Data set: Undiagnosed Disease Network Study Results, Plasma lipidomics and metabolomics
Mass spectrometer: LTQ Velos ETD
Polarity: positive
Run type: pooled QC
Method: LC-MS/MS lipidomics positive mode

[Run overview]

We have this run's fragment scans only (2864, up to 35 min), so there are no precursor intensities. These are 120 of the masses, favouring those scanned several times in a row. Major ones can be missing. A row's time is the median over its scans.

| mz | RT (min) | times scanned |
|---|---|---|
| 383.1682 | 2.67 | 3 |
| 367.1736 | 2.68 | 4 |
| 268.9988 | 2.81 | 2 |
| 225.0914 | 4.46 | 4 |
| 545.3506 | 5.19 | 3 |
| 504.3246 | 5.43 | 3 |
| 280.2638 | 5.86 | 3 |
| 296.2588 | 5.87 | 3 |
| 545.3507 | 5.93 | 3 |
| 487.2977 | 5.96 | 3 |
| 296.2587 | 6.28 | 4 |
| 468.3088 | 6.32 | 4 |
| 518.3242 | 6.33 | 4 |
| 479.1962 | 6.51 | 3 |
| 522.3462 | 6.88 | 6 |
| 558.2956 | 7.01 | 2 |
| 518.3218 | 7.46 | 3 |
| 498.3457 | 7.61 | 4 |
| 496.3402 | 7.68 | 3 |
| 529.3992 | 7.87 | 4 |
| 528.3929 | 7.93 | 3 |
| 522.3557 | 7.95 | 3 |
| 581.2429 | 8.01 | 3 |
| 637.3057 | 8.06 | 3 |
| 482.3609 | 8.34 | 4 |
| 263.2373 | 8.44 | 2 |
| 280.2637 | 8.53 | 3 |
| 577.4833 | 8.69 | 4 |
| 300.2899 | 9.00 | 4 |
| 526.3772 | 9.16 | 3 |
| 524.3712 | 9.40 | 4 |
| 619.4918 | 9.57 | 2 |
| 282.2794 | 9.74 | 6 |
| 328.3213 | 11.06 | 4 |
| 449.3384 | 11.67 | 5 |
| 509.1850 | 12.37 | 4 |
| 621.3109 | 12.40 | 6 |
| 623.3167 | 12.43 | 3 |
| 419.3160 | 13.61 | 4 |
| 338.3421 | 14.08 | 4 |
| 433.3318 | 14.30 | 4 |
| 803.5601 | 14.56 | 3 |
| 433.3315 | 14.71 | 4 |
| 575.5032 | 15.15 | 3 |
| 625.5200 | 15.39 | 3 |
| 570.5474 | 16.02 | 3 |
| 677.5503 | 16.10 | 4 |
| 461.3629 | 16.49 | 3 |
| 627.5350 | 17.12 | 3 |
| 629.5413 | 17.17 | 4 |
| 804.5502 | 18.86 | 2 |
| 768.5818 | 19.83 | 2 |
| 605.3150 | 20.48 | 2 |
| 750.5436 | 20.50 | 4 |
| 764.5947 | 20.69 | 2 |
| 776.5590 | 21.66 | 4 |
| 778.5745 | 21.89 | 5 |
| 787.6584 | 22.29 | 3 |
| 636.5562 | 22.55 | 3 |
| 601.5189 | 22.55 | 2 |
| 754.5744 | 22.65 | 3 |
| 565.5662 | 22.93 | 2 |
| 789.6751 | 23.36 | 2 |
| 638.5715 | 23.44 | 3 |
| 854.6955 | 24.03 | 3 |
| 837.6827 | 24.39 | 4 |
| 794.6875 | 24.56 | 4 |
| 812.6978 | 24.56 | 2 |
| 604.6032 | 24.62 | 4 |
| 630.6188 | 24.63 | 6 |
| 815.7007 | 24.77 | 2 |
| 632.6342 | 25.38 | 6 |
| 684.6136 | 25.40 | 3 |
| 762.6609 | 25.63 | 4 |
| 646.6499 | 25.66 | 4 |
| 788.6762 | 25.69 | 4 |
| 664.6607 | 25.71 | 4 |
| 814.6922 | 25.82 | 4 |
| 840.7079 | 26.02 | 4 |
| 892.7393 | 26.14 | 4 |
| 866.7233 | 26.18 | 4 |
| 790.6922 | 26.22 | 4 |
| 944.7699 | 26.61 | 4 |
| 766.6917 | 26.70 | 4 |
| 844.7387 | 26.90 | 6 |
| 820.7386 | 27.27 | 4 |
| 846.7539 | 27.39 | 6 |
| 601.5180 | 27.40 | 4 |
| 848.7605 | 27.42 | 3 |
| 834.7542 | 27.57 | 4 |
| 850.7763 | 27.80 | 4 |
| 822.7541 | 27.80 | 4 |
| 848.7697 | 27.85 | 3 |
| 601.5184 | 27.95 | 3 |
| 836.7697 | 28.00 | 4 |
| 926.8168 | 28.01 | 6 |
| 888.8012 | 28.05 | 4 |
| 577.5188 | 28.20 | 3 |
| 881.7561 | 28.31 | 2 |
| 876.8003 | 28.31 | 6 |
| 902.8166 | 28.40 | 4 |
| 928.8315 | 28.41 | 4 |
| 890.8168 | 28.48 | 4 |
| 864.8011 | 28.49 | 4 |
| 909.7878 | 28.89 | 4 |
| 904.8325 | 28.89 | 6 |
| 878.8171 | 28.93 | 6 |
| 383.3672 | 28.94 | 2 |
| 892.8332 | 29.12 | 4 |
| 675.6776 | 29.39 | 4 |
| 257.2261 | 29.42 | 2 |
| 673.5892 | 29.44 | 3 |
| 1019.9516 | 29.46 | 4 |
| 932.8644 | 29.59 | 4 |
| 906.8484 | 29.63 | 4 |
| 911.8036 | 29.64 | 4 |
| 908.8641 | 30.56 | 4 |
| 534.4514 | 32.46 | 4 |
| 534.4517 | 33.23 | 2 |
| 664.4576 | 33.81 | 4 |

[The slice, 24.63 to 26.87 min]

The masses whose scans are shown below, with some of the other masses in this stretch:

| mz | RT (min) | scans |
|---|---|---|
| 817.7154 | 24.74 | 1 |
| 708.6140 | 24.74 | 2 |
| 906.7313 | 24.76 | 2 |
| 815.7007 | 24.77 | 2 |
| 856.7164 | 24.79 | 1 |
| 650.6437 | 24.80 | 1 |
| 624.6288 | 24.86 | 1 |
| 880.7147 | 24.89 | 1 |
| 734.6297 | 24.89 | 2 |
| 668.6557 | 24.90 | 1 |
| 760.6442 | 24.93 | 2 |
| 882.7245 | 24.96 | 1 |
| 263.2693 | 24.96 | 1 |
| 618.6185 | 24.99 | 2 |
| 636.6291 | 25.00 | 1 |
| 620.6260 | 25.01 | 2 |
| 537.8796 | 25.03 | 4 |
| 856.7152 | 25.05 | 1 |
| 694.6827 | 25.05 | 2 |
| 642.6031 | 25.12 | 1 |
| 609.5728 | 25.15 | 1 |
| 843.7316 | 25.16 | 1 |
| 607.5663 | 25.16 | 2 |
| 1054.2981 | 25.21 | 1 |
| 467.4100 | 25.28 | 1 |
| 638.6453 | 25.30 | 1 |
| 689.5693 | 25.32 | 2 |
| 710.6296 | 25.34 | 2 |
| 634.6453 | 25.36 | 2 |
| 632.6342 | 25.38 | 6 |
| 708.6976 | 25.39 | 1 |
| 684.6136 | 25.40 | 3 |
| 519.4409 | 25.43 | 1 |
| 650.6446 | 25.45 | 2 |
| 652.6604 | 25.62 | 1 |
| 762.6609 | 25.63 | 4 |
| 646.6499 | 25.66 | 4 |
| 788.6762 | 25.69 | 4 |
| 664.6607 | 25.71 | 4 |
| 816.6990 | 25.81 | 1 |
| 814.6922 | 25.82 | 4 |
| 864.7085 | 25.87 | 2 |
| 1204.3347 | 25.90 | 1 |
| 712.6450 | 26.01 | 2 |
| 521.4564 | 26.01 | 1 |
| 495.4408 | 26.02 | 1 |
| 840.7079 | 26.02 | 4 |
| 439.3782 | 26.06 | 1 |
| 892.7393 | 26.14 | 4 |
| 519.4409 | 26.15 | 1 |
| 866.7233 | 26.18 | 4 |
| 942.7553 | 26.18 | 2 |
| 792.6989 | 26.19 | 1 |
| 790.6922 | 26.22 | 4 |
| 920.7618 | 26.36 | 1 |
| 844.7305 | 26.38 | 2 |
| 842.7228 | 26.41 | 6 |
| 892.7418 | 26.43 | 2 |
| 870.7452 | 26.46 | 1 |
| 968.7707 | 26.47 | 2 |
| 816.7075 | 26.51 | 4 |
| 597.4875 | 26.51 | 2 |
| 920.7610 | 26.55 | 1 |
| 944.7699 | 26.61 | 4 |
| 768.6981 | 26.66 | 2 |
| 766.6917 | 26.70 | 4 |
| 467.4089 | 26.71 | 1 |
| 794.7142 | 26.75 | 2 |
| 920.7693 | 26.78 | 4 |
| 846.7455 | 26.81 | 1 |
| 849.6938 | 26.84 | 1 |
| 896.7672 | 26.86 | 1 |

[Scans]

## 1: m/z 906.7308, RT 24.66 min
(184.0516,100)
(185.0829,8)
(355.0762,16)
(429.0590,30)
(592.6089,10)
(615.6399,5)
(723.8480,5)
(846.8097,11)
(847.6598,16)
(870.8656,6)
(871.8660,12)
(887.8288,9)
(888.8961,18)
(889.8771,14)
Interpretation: Probably PC O-46:5, C54H100NO7P, as [M+H]+. This scan alone may not settle the call.
Fragment ions: 847.6598: C51H92O7P+

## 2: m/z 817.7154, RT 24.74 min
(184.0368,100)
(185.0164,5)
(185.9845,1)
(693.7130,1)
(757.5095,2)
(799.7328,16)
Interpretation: Tentatively the lipid SM 42:0;O2 (C47H97N2O6P, [M+H]+). This ion alone may not settle the call.
Fragment ions: 184.0368: C4H11NO5P+

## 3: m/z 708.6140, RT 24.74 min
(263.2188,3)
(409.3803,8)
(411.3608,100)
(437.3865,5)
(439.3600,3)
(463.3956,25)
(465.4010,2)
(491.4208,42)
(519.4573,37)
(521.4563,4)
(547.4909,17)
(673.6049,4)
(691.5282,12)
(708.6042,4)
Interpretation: Best ion formula, uncertain: C43H82NO6+. This scan alone may not settle the call.

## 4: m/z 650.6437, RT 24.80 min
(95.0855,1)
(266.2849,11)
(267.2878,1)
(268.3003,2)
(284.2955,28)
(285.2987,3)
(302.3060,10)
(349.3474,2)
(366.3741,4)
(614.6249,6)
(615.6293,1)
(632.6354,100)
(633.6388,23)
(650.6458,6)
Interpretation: Tentatively the lipid Cer 42:1;O2 (C42H83NO3, [M+H]+).
Fragment ions: 266.2849: C18H36N+ | 284.2955: C18H38NO+ | 302.3060: C18H40NO2+ | 614.6249: C42H80NO+ | 632.6354: C42H82NO2+ | 650.6458: precursor

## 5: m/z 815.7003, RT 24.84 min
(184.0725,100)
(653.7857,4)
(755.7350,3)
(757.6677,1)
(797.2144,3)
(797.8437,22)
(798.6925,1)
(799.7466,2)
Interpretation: Level 3: SM 42:1;O2 | C47H95N2O6P | [M+H]+.
Fragment ions: 184.0725: C5H15NO4P+

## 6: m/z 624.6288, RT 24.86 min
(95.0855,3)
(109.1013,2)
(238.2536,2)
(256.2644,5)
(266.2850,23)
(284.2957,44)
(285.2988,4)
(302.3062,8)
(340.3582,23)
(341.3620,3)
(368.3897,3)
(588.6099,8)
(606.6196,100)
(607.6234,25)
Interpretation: C40H81NO3, seen as [M+H]+: Cer 40:0;O2. Compound class: ceramide.
Fragment ions: 95.0855: C7H11+ | 109.1013: C8H13+ | 238.2536: C16H32N+ | 256.2644: C16H34NO+ | 266.2850: C18H36N+ | 284.2957: C18H38NO+ | 302.3062: C18H40NO2+ | 340.3582: C22H46NO+ | 368.3897: C24H50NO+ | 588.6099: C40H78NO+ | 606.6196: C40H80NO2+

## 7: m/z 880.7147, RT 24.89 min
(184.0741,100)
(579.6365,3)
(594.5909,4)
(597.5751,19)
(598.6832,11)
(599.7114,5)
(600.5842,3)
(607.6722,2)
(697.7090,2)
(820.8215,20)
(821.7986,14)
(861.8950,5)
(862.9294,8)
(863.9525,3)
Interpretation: ether phosphatidylcholine; PC O-44:4; C52H98NO7P; [M+H]+.
Fragment ions: 184.0741: C5H15NO4P+

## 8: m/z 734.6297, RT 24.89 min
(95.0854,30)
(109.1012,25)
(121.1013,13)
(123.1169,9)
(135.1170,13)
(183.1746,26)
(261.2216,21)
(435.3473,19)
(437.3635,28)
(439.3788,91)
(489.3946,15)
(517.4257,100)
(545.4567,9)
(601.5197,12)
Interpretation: Lipid: TG 42:3 (C45H80O6, [M+NH4]+).
Fragment ions: 95.0854: C7H11+ | 109.1012: C8H13+ | 121.1013: C9H13+ | 123.1169: C9H15+ | 135.1170: C10H15+ | 183.1746: C12H23O+ | 261.2216: C18H29O+ | 435.3473: C27H47O4+ | 437.3635: C27H49O4+ | 439.3788: C27H51O4+ | 489.3946: C31H53O4+ | 517.4257: C33H57O4+ | 545.4567: C35H61O4+ | 601.5197: C39H69O4+

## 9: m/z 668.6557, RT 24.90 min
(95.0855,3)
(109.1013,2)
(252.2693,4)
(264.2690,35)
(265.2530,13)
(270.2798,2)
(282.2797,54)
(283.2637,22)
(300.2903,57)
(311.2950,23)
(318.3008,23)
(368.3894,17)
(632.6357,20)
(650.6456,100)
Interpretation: Probably Cer 42:0;O3, C42H85NO4, as [M+H]+.
Fragment ions: 252.2693: C17H34N+ | 264.2690: C18H34N+ | 265.2530: C18H33O+ | 282.2797: C18H36NO+ | 283.2637: C18H35O2+ | 300.2903: C18H38NO2+ | 311.2950: C20H39O2+ | 318.3008: C18H40NO3+ | 368.3894: C24H50NO+ | 632.6357: C42H82NO2+ | 650.6456: C42H84NO3+

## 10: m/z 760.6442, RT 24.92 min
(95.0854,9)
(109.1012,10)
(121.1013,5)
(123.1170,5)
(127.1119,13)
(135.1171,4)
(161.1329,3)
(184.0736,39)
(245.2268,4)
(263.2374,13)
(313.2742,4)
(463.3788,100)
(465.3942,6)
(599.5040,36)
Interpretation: Level 3: TG 44:4 | C47H82O6 | [M+NH4]+. Only the total of carbons and double bonds is known.
Fragment ions: 95.0854: C7H11+ | 109.1012: C8H13+ | 121.1013: C9H13+ | 123.1170: C9H15+ | 127.1119: C8H15O+ | 245.2268: C18H29+ | 263.2374: C18H31O+ | 463.3788: C29H51O4+ | 465.3942: C29H53O4+ | 599.5040: C39H67O4+

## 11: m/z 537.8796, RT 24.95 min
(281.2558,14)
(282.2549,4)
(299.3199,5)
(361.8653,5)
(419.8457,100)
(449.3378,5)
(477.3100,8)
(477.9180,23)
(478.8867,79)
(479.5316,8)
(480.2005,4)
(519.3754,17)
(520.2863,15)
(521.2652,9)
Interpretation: Likely inorganic or metal-containing ion. This scan alone may not settle the call.

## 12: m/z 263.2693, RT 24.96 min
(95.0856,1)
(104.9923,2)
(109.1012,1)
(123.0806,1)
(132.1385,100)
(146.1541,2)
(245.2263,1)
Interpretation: Best ion formula, uncertain: C14H35N2O2+.
Fragment ions: 132.1385: C7H18NO+

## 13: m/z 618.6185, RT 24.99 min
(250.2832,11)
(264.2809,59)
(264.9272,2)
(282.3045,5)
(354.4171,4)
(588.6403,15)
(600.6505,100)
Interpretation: The ion is C41H80NO2+. This scan alone may not settle the call. Some main peaks are unassigned, so the spectrum may be mixed.

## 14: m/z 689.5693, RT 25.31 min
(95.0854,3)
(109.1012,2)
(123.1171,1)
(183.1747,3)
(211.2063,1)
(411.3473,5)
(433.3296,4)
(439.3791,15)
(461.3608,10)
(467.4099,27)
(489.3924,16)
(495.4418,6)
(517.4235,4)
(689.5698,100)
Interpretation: Best ion formula, uncertain: C41H78NaO6+.
Fragment ions: 95.0854: C7H11+ | 109.1012: C8H13+ | 183.1747: C12H23O+ | 211.2063: C14H27O+ | 411.3473: C25H47O4+ | 433.3296: C25H46NaO4+ | 439.3791: C27H51O4+ | 461.3608: C27H50NaO4+ | 467.4099: C29H55O4+ | 489.3924: C29H54NaO4+ | 495.4418: C31H59O4+ | 517.4235: C31H58NaO4+ | 689.5698: precursor

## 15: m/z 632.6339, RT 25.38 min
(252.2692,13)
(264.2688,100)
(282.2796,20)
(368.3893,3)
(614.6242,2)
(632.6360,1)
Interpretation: The ion is C42H82NO2+. Likely class: Sphingolipids.
Fragment ions: 252.2692: C17H34N+ | 264.2688: C18H34N+ | 282.2796: C18H36NO+ | 632.6360: precursor

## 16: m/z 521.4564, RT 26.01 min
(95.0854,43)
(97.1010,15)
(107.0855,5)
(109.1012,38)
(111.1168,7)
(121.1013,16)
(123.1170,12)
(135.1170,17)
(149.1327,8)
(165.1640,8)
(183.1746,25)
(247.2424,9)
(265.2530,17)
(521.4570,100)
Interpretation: The ion is C33H61O4+. Likely class: Glycerolipids.
Fragment ions: 95.0854: C7H11+ | 97.1010: C7H13+ | 107.0855: C8H11+ | 109.1012: C8H13+ | 111.1168: C8H15+ | 121.1013: C9H13+ | 123.1170: C9H15+ | 135.1170: C10H15+ | 149.1327: C11H17+ | 165.1640: C12H21+ | 183.1746: C12H23O+ | 247.2424: C18H31+ | 265.2530: C18H33O+ | 521.4570: precursor

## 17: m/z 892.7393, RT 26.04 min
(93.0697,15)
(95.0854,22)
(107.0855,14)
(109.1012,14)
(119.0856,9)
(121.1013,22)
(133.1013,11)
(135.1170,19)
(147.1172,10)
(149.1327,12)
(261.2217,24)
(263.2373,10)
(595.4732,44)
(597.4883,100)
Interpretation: triacylglycerol; TG 54:8; C57H94O6; [M+NH4]+.
Fragment ions: 93.0697: C7H9+ | 95.0854: C7H11+ | 107.0855: C8H11+ | 109.1012: C8H13+ | 119.0856: C9H11+ | 121.1013: C9H13+ | 133.1013: C10H13+ | 135.1170: C10H15+ | 147.1172: C11H15+ | 149.1327: C11H17+ | 261.2217: C18H29O+ | 263.2373: C18H31O+ | 595.4732: C39H63O4+ | 597.4883: C39H65O4+

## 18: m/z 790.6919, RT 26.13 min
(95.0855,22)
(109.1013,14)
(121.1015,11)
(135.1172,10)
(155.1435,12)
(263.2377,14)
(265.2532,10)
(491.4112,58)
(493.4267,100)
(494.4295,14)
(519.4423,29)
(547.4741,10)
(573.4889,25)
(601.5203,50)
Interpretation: [M+NH4]+ of TG 46:3, C49H88O6 (rule-based lipid annotation). Sum composition; the individual chains are not resolved.
Fragment ions: 95.0855: C7H11+ | 109.1013: C8H13+ | 121.1015: C9H13+ | 135.1172: C10H15+ | 155.1435: C10H19O+ | 263.2377: C18H31O+ | 265.2532: C18H33O+ | 491.4112: C31H55O4+ | 493.4267: C31H57O4+ | 519.4423: C33H59O4+ | 547.4741: C35H63O4+ | 573.4889: C37H65O4+ | 601.5203: C39H69O4+

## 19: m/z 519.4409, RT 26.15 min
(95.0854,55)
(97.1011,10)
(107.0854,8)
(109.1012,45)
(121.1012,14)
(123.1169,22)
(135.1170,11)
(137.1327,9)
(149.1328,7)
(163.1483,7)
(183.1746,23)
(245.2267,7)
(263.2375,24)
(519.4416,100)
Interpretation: The ion is C33H59O4+. Likely class: Glycerolipids.
Fragment ions: 95.0854: C7H11+ | 97.1011: C7H13+ | 107.0854: C8H11+ | 109.1012: C8H13+ | 121.1012: C9H13+ | 123.1169: C9H15+ | 135.1170: C10H15+ | 137.1327: C10H17+ | 149.1328: C11H17+ | 163.1483: C12H19+ | 183.1746: C12H23O+ | 245.2267: C18H29+ | 263.2375: C18H31O+ | 519.4416: precursor

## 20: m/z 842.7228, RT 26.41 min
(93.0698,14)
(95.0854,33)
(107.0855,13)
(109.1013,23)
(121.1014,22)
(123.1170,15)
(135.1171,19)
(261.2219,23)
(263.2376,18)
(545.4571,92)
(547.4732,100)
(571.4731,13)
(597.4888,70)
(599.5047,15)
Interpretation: Level 3: TG 50:5 | C53H92O6 | [M+NH4]+.
Fragment ions: 93.0698: C7H9+ | 95.0854: C7H11+ | 107.0855: C8H11+ | 109.1013: C8H13+ | 121.1014: C9H13+ | 123.1170: C9H15+ | 135.1171: C10H15+ | 261.2219: C18H29O+ | 263.2376: C18H31O+ | 545.4571: C35H61O4+ | 547.4732: C35H63O4+ | 571.4731: C37H63O4+ | 597.4888: C39H65O4+ | 599.5047: C39H67O4+

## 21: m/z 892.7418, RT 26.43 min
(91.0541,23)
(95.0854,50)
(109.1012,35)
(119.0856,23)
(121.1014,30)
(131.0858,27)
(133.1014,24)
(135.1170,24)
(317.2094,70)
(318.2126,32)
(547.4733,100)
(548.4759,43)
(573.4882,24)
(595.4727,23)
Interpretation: [M+NH4]+ of TG 54:8, C57H94O6 (rule-based lipid annotation).
Fragment ions: 91.0541: C7H7+ | 95.0854: C7H11+ | 109.1012: C8H13+ | 119.0856: C9H11+ | 121.1014: C9H13+ | 131.0858: C10H11+ | 133.1014: C10H13+ | 135.1170: C10H15+ | 547.4733: C35H63O4+ | 573.4882: C37H65O4+ | 595.4727: C39H63O4+

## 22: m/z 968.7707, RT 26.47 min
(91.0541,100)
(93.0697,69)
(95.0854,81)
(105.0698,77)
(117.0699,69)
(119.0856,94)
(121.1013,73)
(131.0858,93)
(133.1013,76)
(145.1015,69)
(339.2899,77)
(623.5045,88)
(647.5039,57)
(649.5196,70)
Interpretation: Level 3: TG 60:12 | C63H98O6 | [M+NH4]+. Sum composition; the individual chains are not resolved.
Fragment ions: 91.0541: C7H7+ | 93.0697: C7H9+ | 95.0854: C7H11+ | 105.0698: C8H9+ | 117.0699: C9H9+ | 119.0856: C9H11+ | 121.1013: C9H13+ | 131.0858: C10H11+ | 133.1013: C10H13+ | 145.1015: C11H13+ | 339.2899: C21H39O3+ | 623.5045: C41H67O4+ | 647.5039: C43H67O4+ | 649.5196: C43H69O4+

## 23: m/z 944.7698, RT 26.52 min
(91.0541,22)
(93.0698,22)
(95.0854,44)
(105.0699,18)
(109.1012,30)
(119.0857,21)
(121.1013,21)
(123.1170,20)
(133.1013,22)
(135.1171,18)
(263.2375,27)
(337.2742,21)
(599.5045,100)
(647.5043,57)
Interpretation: triacylglycerol; TG 58:10; C61H98O6; [M+NH4]+. Only the total of carbons and double bonds is known.
Fragment ions: 91.0541: C7H7+ | 93.0698: C7H9+ | 95.0854: C7H11+ | 105.0699: C8H9+ | 109.1012: C8H13+ | 119.0857: C9H11+ | 121.1013: C9H13+ | 123.1170: C9H15+ | 133.1013: C10H13+ | 135.1171: C10H15+ | 263.2375: C18H31O+ | 337.2742: C21H37O3+ | 599.5045: C39H67O4+ | 647.5043: C43H67O4+

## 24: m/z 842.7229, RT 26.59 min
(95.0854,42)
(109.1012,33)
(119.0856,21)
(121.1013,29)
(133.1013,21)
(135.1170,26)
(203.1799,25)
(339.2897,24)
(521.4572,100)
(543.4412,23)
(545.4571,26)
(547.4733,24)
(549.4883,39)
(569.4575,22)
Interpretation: Level 3: TG 50:5 | C53H92O6 | [M+NH4]+.
Fragment ions: 95.0854: C7H11+ | 109.1012: C8H13+ | 119.0856: C9H11+ | 121.1013: C9H13+ | 133.1013: C10H13+ | 135.1170: C10H15+ | 203.1799: C15H23+ | 339.2897: C21H39O3+ | 521.4572: C33H61O4+ | 543.4412: C35H59O4+ | 545.4571: C35H61O4+ | 547.4733: C35H63O4+ | 549.4883: C35H65O4+ | 569.4575: C37H61O4+

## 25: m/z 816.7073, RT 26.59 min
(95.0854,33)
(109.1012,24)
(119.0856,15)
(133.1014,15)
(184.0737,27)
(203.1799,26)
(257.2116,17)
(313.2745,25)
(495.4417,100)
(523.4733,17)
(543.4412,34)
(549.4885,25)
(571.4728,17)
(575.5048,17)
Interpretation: Lipid: TG 48:4 (C51H90O6, [M+NH4]+). Only the total of carbons and double bonds is known.
Fragment ions: 95.0854: C7H11+ | 109.1012: C8H13+ | 119.0856: C9H11+ | 133.1014: C10H13+ | 203.1799: C15H23+ | 257.2116: C15H29O3+ | 313.2745: C19H37O3+ | 495.4417: C31H59O4+ | 523.4733: C33H63O4+ | 543.4412: C35H59O4+ | 549.4885: C35H65O4+ | 571.4728: C37H63O4+ | 575.5048: C37H67O4+

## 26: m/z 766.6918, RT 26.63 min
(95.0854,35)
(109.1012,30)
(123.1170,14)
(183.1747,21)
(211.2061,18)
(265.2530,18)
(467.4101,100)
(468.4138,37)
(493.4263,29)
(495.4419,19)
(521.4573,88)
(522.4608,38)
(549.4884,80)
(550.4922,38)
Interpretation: Lipid: TG 44:1 (C47H88O6, [M+NH4]+).
Fragment ions: 95.0854: C7H11+ | 109.1012: C8H13+ | 123.1170: C9H15+ | 183.1747: C12H23O+ | 211.2061: C14H27O+ | 265.2530: C18H33O+ | 467.4101: C29H55O4+ | 493.4263: C31H57O4+ | 495.4419: C31H59O4+ | 521.4573: C33H61O4+ | 549.4884: C35H65O4+

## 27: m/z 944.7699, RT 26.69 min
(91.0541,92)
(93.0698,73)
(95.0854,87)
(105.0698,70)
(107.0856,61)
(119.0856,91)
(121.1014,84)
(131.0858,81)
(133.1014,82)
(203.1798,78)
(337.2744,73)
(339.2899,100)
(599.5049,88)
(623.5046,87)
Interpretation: Lipid: TG 58:10 (C61H98O6, [M+NH4]+).
Fragment ions: 91.0541: C7H7+ | 93.0698: C7H9+ | 95.0854: C7H11+ | 105.0698: C8H9+ | 107.0856: C8H11+ | 119.0856: C9H11+ | 121.1014: C9H13+ | 131.0858: C10H11+ | 133.1014: C10H13+ | 203.1798: C15H23+ | 337.2744: C21H37O3+ | 339.2899: C21H39O3+ | 599.5049: C39H67O4+ | 623.5046: C41H67O4+

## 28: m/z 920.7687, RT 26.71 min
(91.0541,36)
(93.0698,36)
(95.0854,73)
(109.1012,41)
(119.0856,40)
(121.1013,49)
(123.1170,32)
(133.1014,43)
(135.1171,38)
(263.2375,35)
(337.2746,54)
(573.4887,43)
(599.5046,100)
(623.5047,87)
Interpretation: Lipid: TG 56:8 (C59H98O6, [M+NH4]+).
Fragment ions: 91.0541: C7H7+ | 93.0698: C7H9+ | 95.0854: C7H11+ | 109.1012: C8H13+ | 119.0856: C9H11+ | 121.1013: C9H13+ | 123.1170: C9H15+ | 133.1014: C10H13+ | 135.1171: C10H15+ | 263.2375: C18H31O+ | 337.2746: C21H37O3+ | 573.4887: C37H65O4+ | 599.5046: C39H67O4+ | 623.5047: C41H67O4+

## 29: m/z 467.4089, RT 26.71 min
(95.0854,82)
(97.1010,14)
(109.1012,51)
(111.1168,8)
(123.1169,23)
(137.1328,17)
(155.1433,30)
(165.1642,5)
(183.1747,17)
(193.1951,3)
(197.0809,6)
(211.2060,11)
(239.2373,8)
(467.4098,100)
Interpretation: Best ion formula, uncertain: C29H55O4+. Likely class: Glycerolipids.
Fragment ions: 95.0854: C7H11+ | 97.1010: C7H13+ | 109.1012: C8H13+ | 111.1168: C8H15+ | 123.1169: C9H15+ | 137.1328: C10H17+ | 155.1433: C10H19O+ | 165.1642: C12H21+ | 183.1747: C12H23O+ | 211.2060: C14H27O+ | 239.2373: C16H31O+ | 467.4098: precursor

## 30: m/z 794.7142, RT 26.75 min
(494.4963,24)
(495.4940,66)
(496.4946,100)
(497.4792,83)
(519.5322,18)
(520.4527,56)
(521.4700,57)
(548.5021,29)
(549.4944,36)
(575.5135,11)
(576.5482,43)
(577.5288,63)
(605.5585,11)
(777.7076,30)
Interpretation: The ion is C49H94NO6+. The selected precursor is its M+2 isotope peak.

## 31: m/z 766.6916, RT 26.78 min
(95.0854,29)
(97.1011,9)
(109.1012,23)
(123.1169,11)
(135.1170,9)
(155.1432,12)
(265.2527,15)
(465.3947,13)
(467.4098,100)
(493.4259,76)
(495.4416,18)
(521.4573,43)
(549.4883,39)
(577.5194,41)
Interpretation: triacylglycerol; TG 44:1; C47H88O6; [M+NH4]+. Only the total of carbons and double bonds is known.
Fragment ions: 95.0854: C7H11+ | 97.1011: C7H13+ | 109.1012: C8H13+ | 123.1169: C9H15+ | 135.1170: C10H15+ | 155.1432: C10H19O+ | 265.2527: C18H33O+ | 465.3947: C29H53O4+ | 467.4098: C29H55O4+ | 493.4259: C31H57O4+ | 495.4416: C31H59O4+ | 521.4573: C33H61O4+ | 549.4883: C35H65O4+ | 577.5194: C37H69O4+

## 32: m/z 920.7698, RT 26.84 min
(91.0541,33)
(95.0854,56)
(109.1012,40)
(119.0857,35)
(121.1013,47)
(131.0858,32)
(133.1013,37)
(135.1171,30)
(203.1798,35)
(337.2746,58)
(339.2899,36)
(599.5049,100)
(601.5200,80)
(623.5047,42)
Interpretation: Lipid: TG 56:8 (C59H98O6, [M+NH4]+). Only the total of carbons and double bonds is known.
Fragment ions: 91.0541: C7H7+ | 95.0854: C7H11+ | 109.1012: C8H13+ | 119.0857: C9H11+ | 121.1013: C9H13+ | 131.0858: C10H11+ | 133.1013: C10H13+ | 135.1171: C10H15+ | 203.1798: C15H23+ | 337.2746: C21H37O3+ | 339.2899: C21H39O3+ | 599.5049: C39H67O4+ | 601.5200: C39H69O4+ | 623.5047: C41H67O4+

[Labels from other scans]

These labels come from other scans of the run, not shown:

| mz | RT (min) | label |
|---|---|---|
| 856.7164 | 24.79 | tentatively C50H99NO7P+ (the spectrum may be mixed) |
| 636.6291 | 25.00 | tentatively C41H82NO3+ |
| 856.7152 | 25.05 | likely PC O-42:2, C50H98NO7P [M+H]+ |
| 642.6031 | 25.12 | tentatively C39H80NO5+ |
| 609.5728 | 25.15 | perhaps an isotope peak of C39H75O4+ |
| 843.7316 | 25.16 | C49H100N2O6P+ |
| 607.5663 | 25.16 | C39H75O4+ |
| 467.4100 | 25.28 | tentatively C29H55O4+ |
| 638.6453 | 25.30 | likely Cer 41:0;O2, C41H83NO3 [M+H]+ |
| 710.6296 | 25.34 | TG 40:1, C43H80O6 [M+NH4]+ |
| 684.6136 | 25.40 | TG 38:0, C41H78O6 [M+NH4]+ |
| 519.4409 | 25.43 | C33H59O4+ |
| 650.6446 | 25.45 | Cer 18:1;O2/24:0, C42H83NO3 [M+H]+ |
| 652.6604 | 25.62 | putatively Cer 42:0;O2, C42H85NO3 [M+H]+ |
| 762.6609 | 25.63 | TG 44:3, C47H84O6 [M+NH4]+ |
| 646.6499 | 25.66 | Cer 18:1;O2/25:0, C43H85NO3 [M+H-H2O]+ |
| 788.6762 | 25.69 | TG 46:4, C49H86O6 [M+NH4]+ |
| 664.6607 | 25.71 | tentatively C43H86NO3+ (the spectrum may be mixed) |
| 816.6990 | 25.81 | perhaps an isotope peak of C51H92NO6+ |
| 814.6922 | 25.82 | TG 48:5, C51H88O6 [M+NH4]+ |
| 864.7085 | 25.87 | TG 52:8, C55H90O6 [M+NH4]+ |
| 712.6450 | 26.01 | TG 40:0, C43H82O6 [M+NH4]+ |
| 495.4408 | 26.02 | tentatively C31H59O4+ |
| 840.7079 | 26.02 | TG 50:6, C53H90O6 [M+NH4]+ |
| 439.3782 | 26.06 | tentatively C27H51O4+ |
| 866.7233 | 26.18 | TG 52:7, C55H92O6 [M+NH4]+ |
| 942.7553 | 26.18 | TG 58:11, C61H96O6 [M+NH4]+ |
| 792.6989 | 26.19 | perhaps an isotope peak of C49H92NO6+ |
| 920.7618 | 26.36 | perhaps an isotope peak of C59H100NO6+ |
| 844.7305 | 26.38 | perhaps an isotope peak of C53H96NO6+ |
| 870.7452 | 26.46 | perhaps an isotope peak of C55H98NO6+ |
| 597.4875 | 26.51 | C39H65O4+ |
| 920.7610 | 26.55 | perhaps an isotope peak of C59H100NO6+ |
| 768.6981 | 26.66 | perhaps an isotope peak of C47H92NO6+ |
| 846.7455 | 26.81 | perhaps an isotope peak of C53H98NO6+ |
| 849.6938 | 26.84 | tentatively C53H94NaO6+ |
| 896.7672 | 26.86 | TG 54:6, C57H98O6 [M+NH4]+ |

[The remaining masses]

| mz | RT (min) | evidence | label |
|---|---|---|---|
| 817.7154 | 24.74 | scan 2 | tentatively SM 42:0;O2, C47H97N2O6P [M+H]+ |
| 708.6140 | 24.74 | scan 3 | tentatively C43H82NO6+ |
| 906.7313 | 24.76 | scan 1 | likely PC O-46:5, C54H100NO7P [M+H]+ |
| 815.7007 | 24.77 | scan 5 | SM 42:1;O2, C47H95N2O6P [M+H]+ |
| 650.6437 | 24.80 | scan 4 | tentatively Cer 42:1;O2, C42H83NO3 [M+H]+ |
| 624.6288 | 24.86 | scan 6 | putatively Cer 40:0;O2, C40H81NO3 [M+H]+ |
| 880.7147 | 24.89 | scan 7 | PC O-44:4, C52H98NO7P [M+H]+ |
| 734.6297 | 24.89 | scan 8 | TG 42:3, C45H80O6 [M+NH4]+ |
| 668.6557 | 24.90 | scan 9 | likely Cer 42:0;O3, C42H85NO4 [M+H]+ |
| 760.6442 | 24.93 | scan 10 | TG 44:4, C47H82O6 [M+NH4]+ |
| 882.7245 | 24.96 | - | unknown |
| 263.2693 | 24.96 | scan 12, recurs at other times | tentatively C14H35N2O2+ (perhaps background, or a peak's tail) |
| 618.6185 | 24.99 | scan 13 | probably C41H80NO2+ (the spectrum may be mixed) |
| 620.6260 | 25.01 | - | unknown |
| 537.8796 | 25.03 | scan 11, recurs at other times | probably an inorganic or metal-containing ion (perhaps background, or a peak's tail) |
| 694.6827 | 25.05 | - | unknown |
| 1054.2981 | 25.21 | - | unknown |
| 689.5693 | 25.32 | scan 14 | tentatively C41H78NaO6+ |
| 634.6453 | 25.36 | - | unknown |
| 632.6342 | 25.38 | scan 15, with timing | probably [M+H-H2O]+ of the molecule that gives 650.6446 (Cer 18:1;O2/24:0) |
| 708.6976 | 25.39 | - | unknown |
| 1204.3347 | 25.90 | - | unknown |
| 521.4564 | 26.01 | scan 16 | C33H61O4+ |
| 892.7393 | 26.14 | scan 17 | TG 54:8, C57H94O6 [M+NH4]+ |
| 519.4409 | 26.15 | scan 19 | C33H59O4+ |
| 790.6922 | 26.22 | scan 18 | TG 46:3, C49H88O6 [M+NH4]+ |
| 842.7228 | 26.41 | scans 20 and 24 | TG 50:5, C53H92O6 [M+NH4]+ |
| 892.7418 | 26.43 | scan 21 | TG 54:8, C57H94O6 [M+NH4]+ |
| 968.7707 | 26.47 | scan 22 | TG 60:12, C63H98O6 [M+NH4]+ |
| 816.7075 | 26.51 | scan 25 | TG 48:4, C51H90O6 [M+NH4]+ |
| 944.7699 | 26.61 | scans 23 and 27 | TG 58:10, C61H98O6 [M+NH4]+ |
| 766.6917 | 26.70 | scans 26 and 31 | TG 44:1, C47H88O6 [M+NH4]+ |
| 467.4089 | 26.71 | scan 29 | tentatively C29H55O4+ |
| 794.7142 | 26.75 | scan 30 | perhaps an isotope peak of C49H94NO6+ |
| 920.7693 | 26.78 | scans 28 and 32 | TG 56:8, C59H98O6 [M+NH4]+ |

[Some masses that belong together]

- At 25.45 min, 2 masses probably come from one molecule, Cer 18:1;O2/24:0 (C42H83NO3): 650.6446 [M+H]+ and 632.6342 [M+H-H2O]+.